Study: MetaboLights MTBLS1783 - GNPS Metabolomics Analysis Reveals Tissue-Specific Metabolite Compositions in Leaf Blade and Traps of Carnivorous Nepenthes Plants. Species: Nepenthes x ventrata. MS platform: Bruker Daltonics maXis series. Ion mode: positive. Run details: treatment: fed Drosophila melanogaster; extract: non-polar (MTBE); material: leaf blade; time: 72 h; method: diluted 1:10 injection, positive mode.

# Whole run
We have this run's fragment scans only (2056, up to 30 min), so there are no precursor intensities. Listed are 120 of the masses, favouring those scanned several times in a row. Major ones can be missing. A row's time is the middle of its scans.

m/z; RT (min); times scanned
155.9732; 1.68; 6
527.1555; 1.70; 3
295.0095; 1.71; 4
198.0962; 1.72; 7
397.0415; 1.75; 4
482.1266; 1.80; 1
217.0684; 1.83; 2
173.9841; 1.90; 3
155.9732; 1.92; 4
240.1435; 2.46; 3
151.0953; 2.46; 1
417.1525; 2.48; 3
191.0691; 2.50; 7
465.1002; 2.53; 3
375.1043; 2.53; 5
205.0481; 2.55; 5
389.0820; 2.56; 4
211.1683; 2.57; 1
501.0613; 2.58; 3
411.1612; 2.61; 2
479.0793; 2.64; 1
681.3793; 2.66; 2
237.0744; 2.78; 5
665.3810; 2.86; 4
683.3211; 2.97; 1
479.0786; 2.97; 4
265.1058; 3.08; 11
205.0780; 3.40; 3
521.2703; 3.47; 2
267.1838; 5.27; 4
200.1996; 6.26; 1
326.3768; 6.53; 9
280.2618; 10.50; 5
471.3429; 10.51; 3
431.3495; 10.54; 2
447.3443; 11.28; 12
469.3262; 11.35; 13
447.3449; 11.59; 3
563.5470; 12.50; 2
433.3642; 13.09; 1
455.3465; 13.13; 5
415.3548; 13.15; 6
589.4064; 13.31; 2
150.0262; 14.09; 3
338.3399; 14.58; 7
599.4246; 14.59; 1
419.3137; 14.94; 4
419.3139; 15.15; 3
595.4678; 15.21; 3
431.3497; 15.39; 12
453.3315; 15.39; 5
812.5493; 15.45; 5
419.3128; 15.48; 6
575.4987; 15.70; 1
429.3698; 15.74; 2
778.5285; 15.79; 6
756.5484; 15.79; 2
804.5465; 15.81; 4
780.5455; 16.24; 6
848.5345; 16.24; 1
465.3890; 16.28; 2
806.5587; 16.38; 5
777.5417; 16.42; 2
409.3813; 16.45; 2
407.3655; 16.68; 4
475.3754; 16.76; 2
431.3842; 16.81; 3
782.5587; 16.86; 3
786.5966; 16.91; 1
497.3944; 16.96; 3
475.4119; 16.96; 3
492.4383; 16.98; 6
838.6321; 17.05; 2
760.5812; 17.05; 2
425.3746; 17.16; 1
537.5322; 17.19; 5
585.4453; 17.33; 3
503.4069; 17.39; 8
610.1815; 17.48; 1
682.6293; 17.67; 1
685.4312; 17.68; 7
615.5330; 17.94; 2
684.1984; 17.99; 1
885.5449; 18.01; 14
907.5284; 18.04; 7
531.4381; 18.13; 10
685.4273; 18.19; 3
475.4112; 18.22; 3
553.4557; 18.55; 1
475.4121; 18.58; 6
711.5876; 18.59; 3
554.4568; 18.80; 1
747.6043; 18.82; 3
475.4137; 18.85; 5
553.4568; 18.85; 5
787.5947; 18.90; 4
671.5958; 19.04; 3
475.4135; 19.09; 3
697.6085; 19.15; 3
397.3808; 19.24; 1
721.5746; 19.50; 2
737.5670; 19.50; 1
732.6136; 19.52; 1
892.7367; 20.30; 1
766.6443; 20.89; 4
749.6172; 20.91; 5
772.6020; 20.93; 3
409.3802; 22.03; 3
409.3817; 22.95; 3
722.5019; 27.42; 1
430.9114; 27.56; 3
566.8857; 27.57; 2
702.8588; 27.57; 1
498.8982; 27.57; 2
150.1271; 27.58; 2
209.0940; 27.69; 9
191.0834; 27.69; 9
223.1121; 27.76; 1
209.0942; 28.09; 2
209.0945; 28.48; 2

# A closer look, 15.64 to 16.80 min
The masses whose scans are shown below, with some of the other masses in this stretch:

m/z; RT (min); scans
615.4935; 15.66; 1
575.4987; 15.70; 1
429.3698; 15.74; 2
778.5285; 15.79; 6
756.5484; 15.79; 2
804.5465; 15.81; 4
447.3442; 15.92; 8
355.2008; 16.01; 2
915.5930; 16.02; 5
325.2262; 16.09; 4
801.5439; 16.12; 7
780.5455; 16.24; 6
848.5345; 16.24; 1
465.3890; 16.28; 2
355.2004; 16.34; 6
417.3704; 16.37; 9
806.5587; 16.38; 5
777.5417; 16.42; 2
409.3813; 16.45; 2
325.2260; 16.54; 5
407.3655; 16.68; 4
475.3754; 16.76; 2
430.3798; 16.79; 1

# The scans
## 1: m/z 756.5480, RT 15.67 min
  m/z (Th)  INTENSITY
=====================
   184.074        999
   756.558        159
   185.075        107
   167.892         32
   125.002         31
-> Level 3: PC 34:3 | C42H78NO8P | [M+H]+.

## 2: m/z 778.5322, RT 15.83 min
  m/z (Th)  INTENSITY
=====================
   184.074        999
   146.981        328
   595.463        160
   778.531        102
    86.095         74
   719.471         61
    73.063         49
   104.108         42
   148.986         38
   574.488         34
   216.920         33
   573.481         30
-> Elutes with scan 1, and the two masses fit one molecule, C42H78NO8P, as [M+H]+ there and [M+Na]+ here. The ion is then C42H78NNaO8P+.
Peak assignments: 73.063 C4H9O+ | 86.095 C5H12N+ | 146.981 C2H5NaO4P+ | 778.531 precursor

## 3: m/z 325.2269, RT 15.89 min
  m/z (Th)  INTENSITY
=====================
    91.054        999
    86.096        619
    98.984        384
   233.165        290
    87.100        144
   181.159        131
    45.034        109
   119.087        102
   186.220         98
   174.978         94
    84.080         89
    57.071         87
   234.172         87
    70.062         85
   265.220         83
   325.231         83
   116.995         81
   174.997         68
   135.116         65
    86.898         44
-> [M]+ of C21H29N2O, probably Denatonium, CC[N+](CC)(CC(=O)Nc1c(C)cccc1C)Cc1ccccc1. (p = 0.87). Likely class: Carboxylic acids and derivatives.
Structure candidates for C21H29N2O [M]+, most likely first: Denatonium, CC[N+](CC)(CC(=O)Nc1c(C)cccc1C)Cc1ccccc1, p=0.87 | other, p=0.13
Peak assignments: 45.034 C2H5O+ | 57.071 C4H9+ | 84.080 C5H10N+ | 86.096 C5H12N+ | 91.054 C7H7+ benzyl/tropylium | 135.116 C10H15+ | 181.159 C12H21O+ | 233.165 C14H21N2O+

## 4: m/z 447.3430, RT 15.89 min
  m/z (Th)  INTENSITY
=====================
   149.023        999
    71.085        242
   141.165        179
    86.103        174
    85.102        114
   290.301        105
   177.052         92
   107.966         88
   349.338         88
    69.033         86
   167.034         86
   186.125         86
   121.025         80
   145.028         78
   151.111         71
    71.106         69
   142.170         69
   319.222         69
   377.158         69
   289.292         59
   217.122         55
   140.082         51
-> Likely formula C28H46O4 ([M+H]+, ion C28H47O4+). (p = 0.88). Likely class: Benzene and substituted derivatives.
Peak assignments: 69.033 C4H5O+ | 71.085 C5H11+ | 145.028 C9H5O2+ | 149.023 C8H5O3+ | 151.111 C10H15O+ | 167.034 C8H7O4+ | 217.122 C14H17O2+

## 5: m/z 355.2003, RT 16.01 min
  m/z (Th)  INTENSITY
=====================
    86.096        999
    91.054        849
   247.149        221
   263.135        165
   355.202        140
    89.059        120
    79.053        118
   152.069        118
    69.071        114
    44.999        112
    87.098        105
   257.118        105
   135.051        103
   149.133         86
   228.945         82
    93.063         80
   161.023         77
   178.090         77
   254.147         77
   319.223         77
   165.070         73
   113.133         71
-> Best ion formula, uncertain: C21H27N2O3+. A better scan would help confirm this. (p = 0.79).
Peak assignments: 79.053 C6H7+ | 86.096 C5H12N+ | 91.054 C7H7+ | 113.133 C8H17+ | 149.133 C11H17+ | 152.069 C8H10NO2+ | 161.023 C9H5O3+ | 165.070 C13H9+ | 247.149 C19H19+ | 257.118 C16H17O3+ | 355.202 precursor

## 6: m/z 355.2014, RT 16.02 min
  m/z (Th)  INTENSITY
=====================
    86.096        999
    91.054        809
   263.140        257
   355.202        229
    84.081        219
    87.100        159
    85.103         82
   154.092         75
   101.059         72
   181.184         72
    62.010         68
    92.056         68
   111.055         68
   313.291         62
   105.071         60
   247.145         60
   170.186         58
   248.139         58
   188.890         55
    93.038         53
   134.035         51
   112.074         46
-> Ion formula C21H27N2O3+; adduct and structure open. A better scan would help confirm this. (p = 0.90).
Peak assignments: 84.081 C5H10N+ | 86.096 C5H12N+ | 91.054 C7H7+ | 101.059 C5H9O2+ | 111.055 C5H7N2O+ | 112.074 C6H10NO+ | 263.140 C14H19N2O3+ | 355.202 precursor

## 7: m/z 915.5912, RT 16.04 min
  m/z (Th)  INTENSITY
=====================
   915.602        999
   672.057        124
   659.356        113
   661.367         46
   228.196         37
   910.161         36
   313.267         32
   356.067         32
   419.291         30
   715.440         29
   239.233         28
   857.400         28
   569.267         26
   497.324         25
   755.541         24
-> Best ion formula, uncertain: C49H88O13P+. (p = 0.51).
Peak assignments: 569.267 C25H46O12P+ | 659.356 C33H56O11P+ | 661.367 C33H58O11P+ | 715.440 C34H68O13P+ | 915.602 precursor

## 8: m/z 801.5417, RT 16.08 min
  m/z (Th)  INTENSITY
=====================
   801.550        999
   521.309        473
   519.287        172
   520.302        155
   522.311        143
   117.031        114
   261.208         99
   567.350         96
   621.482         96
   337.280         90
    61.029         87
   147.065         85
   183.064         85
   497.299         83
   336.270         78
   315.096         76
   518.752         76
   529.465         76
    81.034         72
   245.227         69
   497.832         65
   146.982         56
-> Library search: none. No confident formula. Neutral losses: C6H12O6 to 621.482. Fragments with one fitting formula: 81.034 C5H5O+, 61.029 C2H5O2+.

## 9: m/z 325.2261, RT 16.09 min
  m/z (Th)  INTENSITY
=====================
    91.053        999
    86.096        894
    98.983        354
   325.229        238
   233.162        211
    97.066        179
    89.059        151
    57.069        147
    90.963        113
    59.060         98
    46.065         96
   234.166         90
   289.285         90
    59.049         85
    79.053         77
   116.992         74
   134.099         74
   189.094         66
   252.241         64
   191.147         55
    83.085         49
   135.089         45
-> [M]+ of C21H29N2O, probably Denatonium, CC[N+](CC)(CC(=O)Nc1c(C)cccc1C)Cc1ccccc1. (p = 0.85). Likely class: Carboxylic acids and derivatives.
Structure candidates for C21H29N2O [M]+, most likely first: Denatonium, CC[N+](CC)(CC(=O)Nc1c(C)cccc1C)Cc1ccccc1, p=0.85 | other, p=0.15
Peak assignments: 46.065 C2H8N+ | 57.069 C4H9+ | 59.049 C3H7O+ | 59.060 C2H7N2+ | 83.085 C6H11+ | 86.096 C5H12N+ | 91.053 C7H7+ benzyl/tropylium | 233.162 C14H21N2O+ | 325.229 precursor

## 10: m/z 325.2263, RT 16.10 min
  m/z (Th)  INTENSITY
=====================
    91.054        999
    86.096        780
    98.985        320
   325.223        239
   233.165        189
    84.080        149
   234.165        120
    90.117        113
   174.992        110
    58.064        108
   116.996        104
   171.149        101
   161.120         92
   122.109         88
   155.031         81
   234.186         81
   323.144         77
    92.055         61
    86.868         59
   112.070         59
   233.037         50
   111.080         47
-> [M]+ of C21H29N2O, probably Denatonium, CC[N+](CC)(CC(=O)Nc1c(C)cccc1C)Cc1ccccc1. (p = 0.87). Likely class: Carboxylic acids and derivatives.
Structure candidates for C21H29N2O [M]+, most likely first: Denatonium, CC[N+](CC)(CC(=O)Nc1c(C)cccc1C)Cc1ccccc1, p=0.87 | other, p=0.13
Peak assignments: 58.064 C3H8N+ | 84.080 C5H10N+ | 86.096 C5H12N+ | 91.054 C7H7+ benzyl/tropylium | 111.080 C7H11O+ | 171.149 C9H19N2O+ | 233.165 C14H21N2O+ | 234.186 C15H24NO+ | 325.223 precursor

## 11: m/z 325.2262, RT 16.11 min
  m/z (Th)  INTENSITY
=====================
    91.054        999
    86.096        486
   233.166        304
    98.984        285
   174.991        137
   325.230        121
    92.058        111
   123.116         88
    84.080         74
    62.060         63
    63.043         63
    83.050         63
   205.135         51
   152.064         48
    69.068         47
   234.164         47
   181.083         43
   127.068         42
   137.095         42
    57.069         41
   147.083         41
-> [M]+ of C21H29N2O, probably Denatonium, CC[N+](CC)(CC(=O)Nc1c(C)cccc1C)Cc1ccccc1. (p = 0.88). Likely class: Carboxylic acids and derivatives.
Structure candidates for C21H29N2O [M]+, most likely first: Denatonium, CC[N+](CC)(CC(=O)Nc1c(C)cccc1C)Cc1ccccc1, p=0.88 | other, p=0.12
Peak assignments: 57.069 C4H9+ | 62.060 C2H8NO+ | 83.050 C5H7O+ | 84.080 C5H10N+ | 86.096 C5H12N+ | 91.054 C7H7+ benzyl/tropylium | 123.116 C9H15+ | 137.095 C9H13O+ | 325.230 precursor

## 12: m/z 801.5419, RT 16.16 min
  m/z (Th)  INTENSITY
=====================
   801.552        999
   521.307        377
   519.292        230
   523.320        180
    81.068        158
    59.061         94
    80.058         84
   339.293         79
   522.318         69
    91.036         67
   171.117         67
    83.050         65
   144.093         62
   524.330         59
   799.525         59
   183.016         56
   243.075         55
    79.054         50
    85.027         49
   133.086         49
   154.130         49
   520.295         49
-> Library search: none. No confident formula. Fragments with one fitting formula: 171.117 C13H15+, 83.050 C5H7O+, 79.054 C6H7+, 59.061 C2H7N2+.

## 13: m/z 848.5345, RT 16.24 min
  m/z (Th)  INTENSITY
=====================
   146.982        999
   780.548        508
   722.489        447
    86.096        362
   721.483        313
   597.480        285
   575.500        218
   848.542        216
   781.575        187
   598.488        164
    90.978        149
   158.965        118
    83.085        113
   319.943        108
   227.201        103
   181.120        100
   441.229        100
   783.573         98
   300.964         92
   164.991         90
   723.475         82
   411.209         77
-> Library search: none. No confident formula. Fragments with one fitting formula: 86.096 C5H12N+, 83.085 C6H11+. Commonly read as 86.096 (leucine or isoleucine immonium), though other structures fit.

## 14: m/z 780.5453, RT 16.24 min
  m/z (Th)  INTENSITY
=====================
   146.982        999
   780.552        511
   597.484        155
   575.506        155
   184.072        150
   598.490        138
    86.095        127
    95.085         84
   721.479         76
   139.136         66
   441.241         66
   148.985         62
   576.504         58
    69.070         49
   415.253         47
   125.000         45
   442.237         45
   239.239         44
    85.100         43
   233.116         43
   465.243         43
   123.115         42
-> Best ion formula, uncertain: C42H80NNaO8P+. (p = 0.64). Likely class: Glycerophospholipids.
Peak assignments: 69.070 C5H9+ | 85.100 C6H13+ | 95.085 C7H11+ | 146.982 C2H5NaO4P+ | 233.116 C14H17O3+ | 441.241 C23H38O6P+ | 721.479 C39H71NaO8P+ | 780.552 precursor

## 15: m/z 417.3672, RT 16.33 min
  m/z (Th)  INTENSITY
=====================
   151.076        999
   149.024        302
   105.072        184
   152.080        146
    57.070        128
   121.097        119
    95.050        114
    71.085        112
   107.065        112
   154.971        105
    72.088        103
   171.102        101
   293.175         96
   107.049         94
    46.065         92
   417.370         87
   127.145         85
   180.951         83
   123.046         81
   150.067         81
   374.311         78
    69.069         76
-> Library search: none. No confident formula. Fragments with one fitting formula: 107.049 C7H7O+, 95.050 C6H7O+, 71.085 C5H11+, 69.069 C5H9+, 57.070 C4H9+, 46.065 C2H8N+.

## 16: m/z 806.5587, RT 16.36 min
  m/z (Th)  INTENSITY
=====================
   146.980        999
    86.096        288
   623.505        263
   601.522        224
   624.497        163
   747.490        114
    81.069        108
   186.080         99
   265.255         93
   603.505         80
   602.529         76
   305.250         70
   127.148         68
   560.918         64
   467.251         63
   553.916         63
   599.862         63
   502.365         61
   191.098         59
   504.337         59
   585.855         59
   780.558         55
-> A weak lead: PC 36:3, C44H82NO8P, [M+Na]+. A better scan would help confirm this. (p = 0.68).
Peak assignments: 81.069 C6H9+ | 86.096 C5H12N+ | 127.148 C9H19+ | 146.980 C2H5NaO4P+ | 623.505 C41H67O4+ | 747.490 C41H73NaO8P+

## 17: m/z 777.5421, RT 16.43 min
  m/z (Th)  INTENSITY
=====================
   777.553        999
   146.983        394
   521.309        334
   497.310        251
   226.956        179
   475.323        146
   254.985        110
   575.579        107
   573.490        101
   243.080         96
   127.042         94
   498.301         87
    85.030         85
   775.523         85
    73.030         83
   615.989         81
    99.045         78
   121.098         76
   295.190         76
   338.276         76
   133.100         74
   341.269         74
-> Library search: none. No confident formula. Fragments with one fitting formula: 133.100 C10H13+, 99.045 C5H7O2+.

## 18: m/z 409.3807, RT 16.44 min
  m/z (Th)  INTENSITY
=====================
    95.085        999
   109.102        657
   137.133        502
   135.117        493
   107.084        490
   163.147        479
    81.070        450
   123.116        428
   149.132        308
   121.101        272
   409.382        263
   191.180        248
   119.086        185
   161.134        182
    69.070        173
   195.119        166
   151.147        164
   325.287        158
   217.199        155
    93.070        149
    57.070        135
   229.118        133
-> Ion formula C30H49+; adduct and structure open. (p = 0.98).
Peak assignments: 57.070 C4H9+ | 69.070 C5H9+ | 81.070 C6H9+ | 93.070 C7H9+ | 95.085 C7H11+ | 107.084 C8H11+ | 119.086 C9H11+ | 121.101 C9H13+ | 123.116 C9H15+ | 135.117 C10H15+ | 137.133 C10H17+ | 149.132 C11H17+ | 151.147 C11H19+ | 163.147 C12H19+ | 191.180 C14H23+ | 325.287 C24H37+ | 409.382 precursor

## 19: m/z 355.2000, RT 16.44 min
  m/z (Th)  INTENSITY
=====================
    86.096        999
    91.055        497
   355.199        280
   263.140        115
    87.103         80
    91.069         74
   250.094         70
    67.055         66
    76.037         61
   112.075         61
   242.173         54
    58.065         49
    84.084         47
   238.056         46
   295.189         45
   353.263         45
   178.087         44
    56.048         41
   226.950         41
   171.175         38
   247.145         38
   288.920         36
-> Best ion formula, uncertain: C21H27N2O3+. A better scan would help confirm this. (p = 0.80).
Peak assignments: 58.065 C3H8N+ | 67.055 C5H7+ | 86.096 C5H12N+ | 91.055 C7H7+ | 112.075 C6H10NO+ | 263.140 C19H19O+ | 355.199 precursor

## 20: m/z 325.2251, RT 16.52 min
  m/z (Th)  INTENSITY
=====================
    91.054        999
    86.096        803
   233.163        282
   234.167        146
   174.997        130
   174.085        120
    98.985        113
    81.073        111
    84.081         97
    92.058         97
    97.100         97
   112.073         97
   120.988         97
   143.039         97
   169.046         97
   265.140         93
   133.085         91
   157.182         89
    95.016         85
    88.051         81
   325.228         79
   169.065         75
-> [M]+ of C21H29N2O, probably Denatonium, CC[N+](CC)(CC(=O)Nc1c(C)cccc1C)Cc1ccccc1. (p = 0.85). Likely class: Carboxylic acids and derivatives.
Structure candidates for C21H29N2O [M]+, most likely first: Denatonium, CC[N+](CC)(CC(=O)Nc1c(C)cccc1C)Cc1ccccc1, p=0.85 | other, p=0.15
Peak assignments: 84.081 C5H10N+ | 86.096 C5H12N+ | 91.054 C7H7+ benzyl/tropylium | 97.100 C7H13+ | 169.065 C12H9O+ | 233.163 C14H21N2O+ | 325.228 precursor

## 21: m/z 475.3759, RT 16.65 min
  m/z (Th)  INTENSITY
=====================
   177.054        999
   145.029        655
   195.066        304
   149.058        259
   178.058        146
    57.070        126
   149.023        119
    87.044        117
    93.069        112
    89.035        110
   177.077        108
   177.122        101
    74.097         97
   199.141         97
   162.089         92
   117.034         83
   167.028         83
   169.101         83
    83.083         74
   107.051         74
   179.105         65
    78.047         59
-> Likely formula C30H50O4 ([M+H]+, ion C30H51O4+). (p = 0.92). Likely class: Cinnamic acids and derivatives.
Structure candidates for C30H50O4 [M+H]+, most likely first: icosyl (E)-3-(4-hydroxy-3-methoxyphenyl)prop-2-enoate, CCCCCCCCCCCCCCCCCCCCOC(=O)C=Cc1ccc(O)c(OC)c1, p=0.48 | other, p=0.52
Peak assignments: 57.070 C4H9+ | 87.044 C4H7O2+ | 93.069 C7H9+ | 117.034 C8H5O+ | 145.029 C9H5O2+ | 149.023 C8H5O3+ | 149.058 C9H9O2+ | 169.101 C13H13+ | 177.054 C10H9O3+ | 179.105 C11H15O2+ | 195.066 C10H11O4+

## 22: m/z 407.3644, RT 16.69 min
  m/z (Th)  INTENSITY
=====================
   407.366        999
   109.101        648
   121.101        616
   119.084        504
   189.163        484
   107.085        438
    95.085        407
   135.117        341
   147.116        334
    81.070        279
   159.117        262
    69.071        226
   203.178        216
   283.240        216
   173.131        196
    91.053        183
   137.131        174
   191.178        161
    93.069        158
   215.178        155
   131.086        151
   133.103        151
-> Ion formula C30H47+; adduct and structure open. (p = 0.93).
Peak assignments: 81.070 C6H9+ | 93.069 C7H9+ | 95.085 C7H11+ | 107.085 C8H11+ | 109.101 C8H13+ | 119.084 C9H11+ | 121.101 C9H13+ | 135.117 C10H15+ | 137.131 C10H17+ | 147.116 C11H15+ | 159.117 C12H15+ | 173.131 C13H17+ | 189.163 C14H21+ | 191.178 C14H23+ | 203.178 C15H23+ | 215.178 C16H23+ | 283.240 C21H31+ | 407.366 precursor

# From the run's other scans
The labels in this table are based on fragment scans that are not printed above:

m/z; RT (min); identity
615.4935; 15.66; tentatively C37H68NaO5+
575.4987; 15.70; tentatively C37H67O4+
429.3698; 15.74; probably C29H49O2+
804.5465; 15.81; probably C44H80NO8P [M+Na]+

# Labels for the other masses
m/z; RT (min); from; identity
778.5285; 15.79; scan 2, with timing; probably [M+Na]+ of the molecule that gives 756.5484 (PC 34:3)
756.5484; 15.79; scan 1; PC 34:3, C42H78NO8P [M+H]+
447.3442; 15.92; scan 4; probably C28H46O4 [M+H]+
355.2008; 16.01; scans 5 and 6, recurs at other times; tentatively C21H27N2O3+ (perhaps background, or a peak's tail)
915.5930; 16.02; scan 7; tentatively C49H88O13P+
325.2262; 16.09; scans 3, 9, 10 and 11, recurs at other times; likely Denatonium, C21H29N2O [M]+, usually a lab contaminant (perhaps background, or a peak's tail)
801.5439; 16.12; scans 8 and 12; unknown
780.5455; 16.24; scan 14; tentatively C42H80NNaO8P+
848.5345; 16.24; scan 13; unknown
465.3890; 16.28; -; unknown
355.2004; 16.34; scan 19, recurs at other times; tentatively C21H27N2O3+ (perhaps background, or a peak's tail)
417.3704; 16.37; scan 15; unknown
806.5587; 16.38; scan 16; tentatively PC 36:3, C44H82NO8P [M+Na]+
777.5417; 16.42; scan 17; unknown
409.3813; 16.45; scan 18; C30H49+
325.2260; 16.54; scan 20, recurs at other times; likely Denatonium, C21H29N2O [M]+, usually a lab contaminant (perhaps background, or a peak's tail)
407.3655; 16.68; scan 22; C30H47+
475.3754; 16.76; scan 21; probably C30H50O4 [M+H]+
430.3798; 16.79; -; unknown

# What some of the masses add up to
- At 15.79 min, 2 masses probably come from one molecule, PC 34:3 (C42H78NO8P): 756.5484 [M+H]+ and 778.5285 [M+Na]+.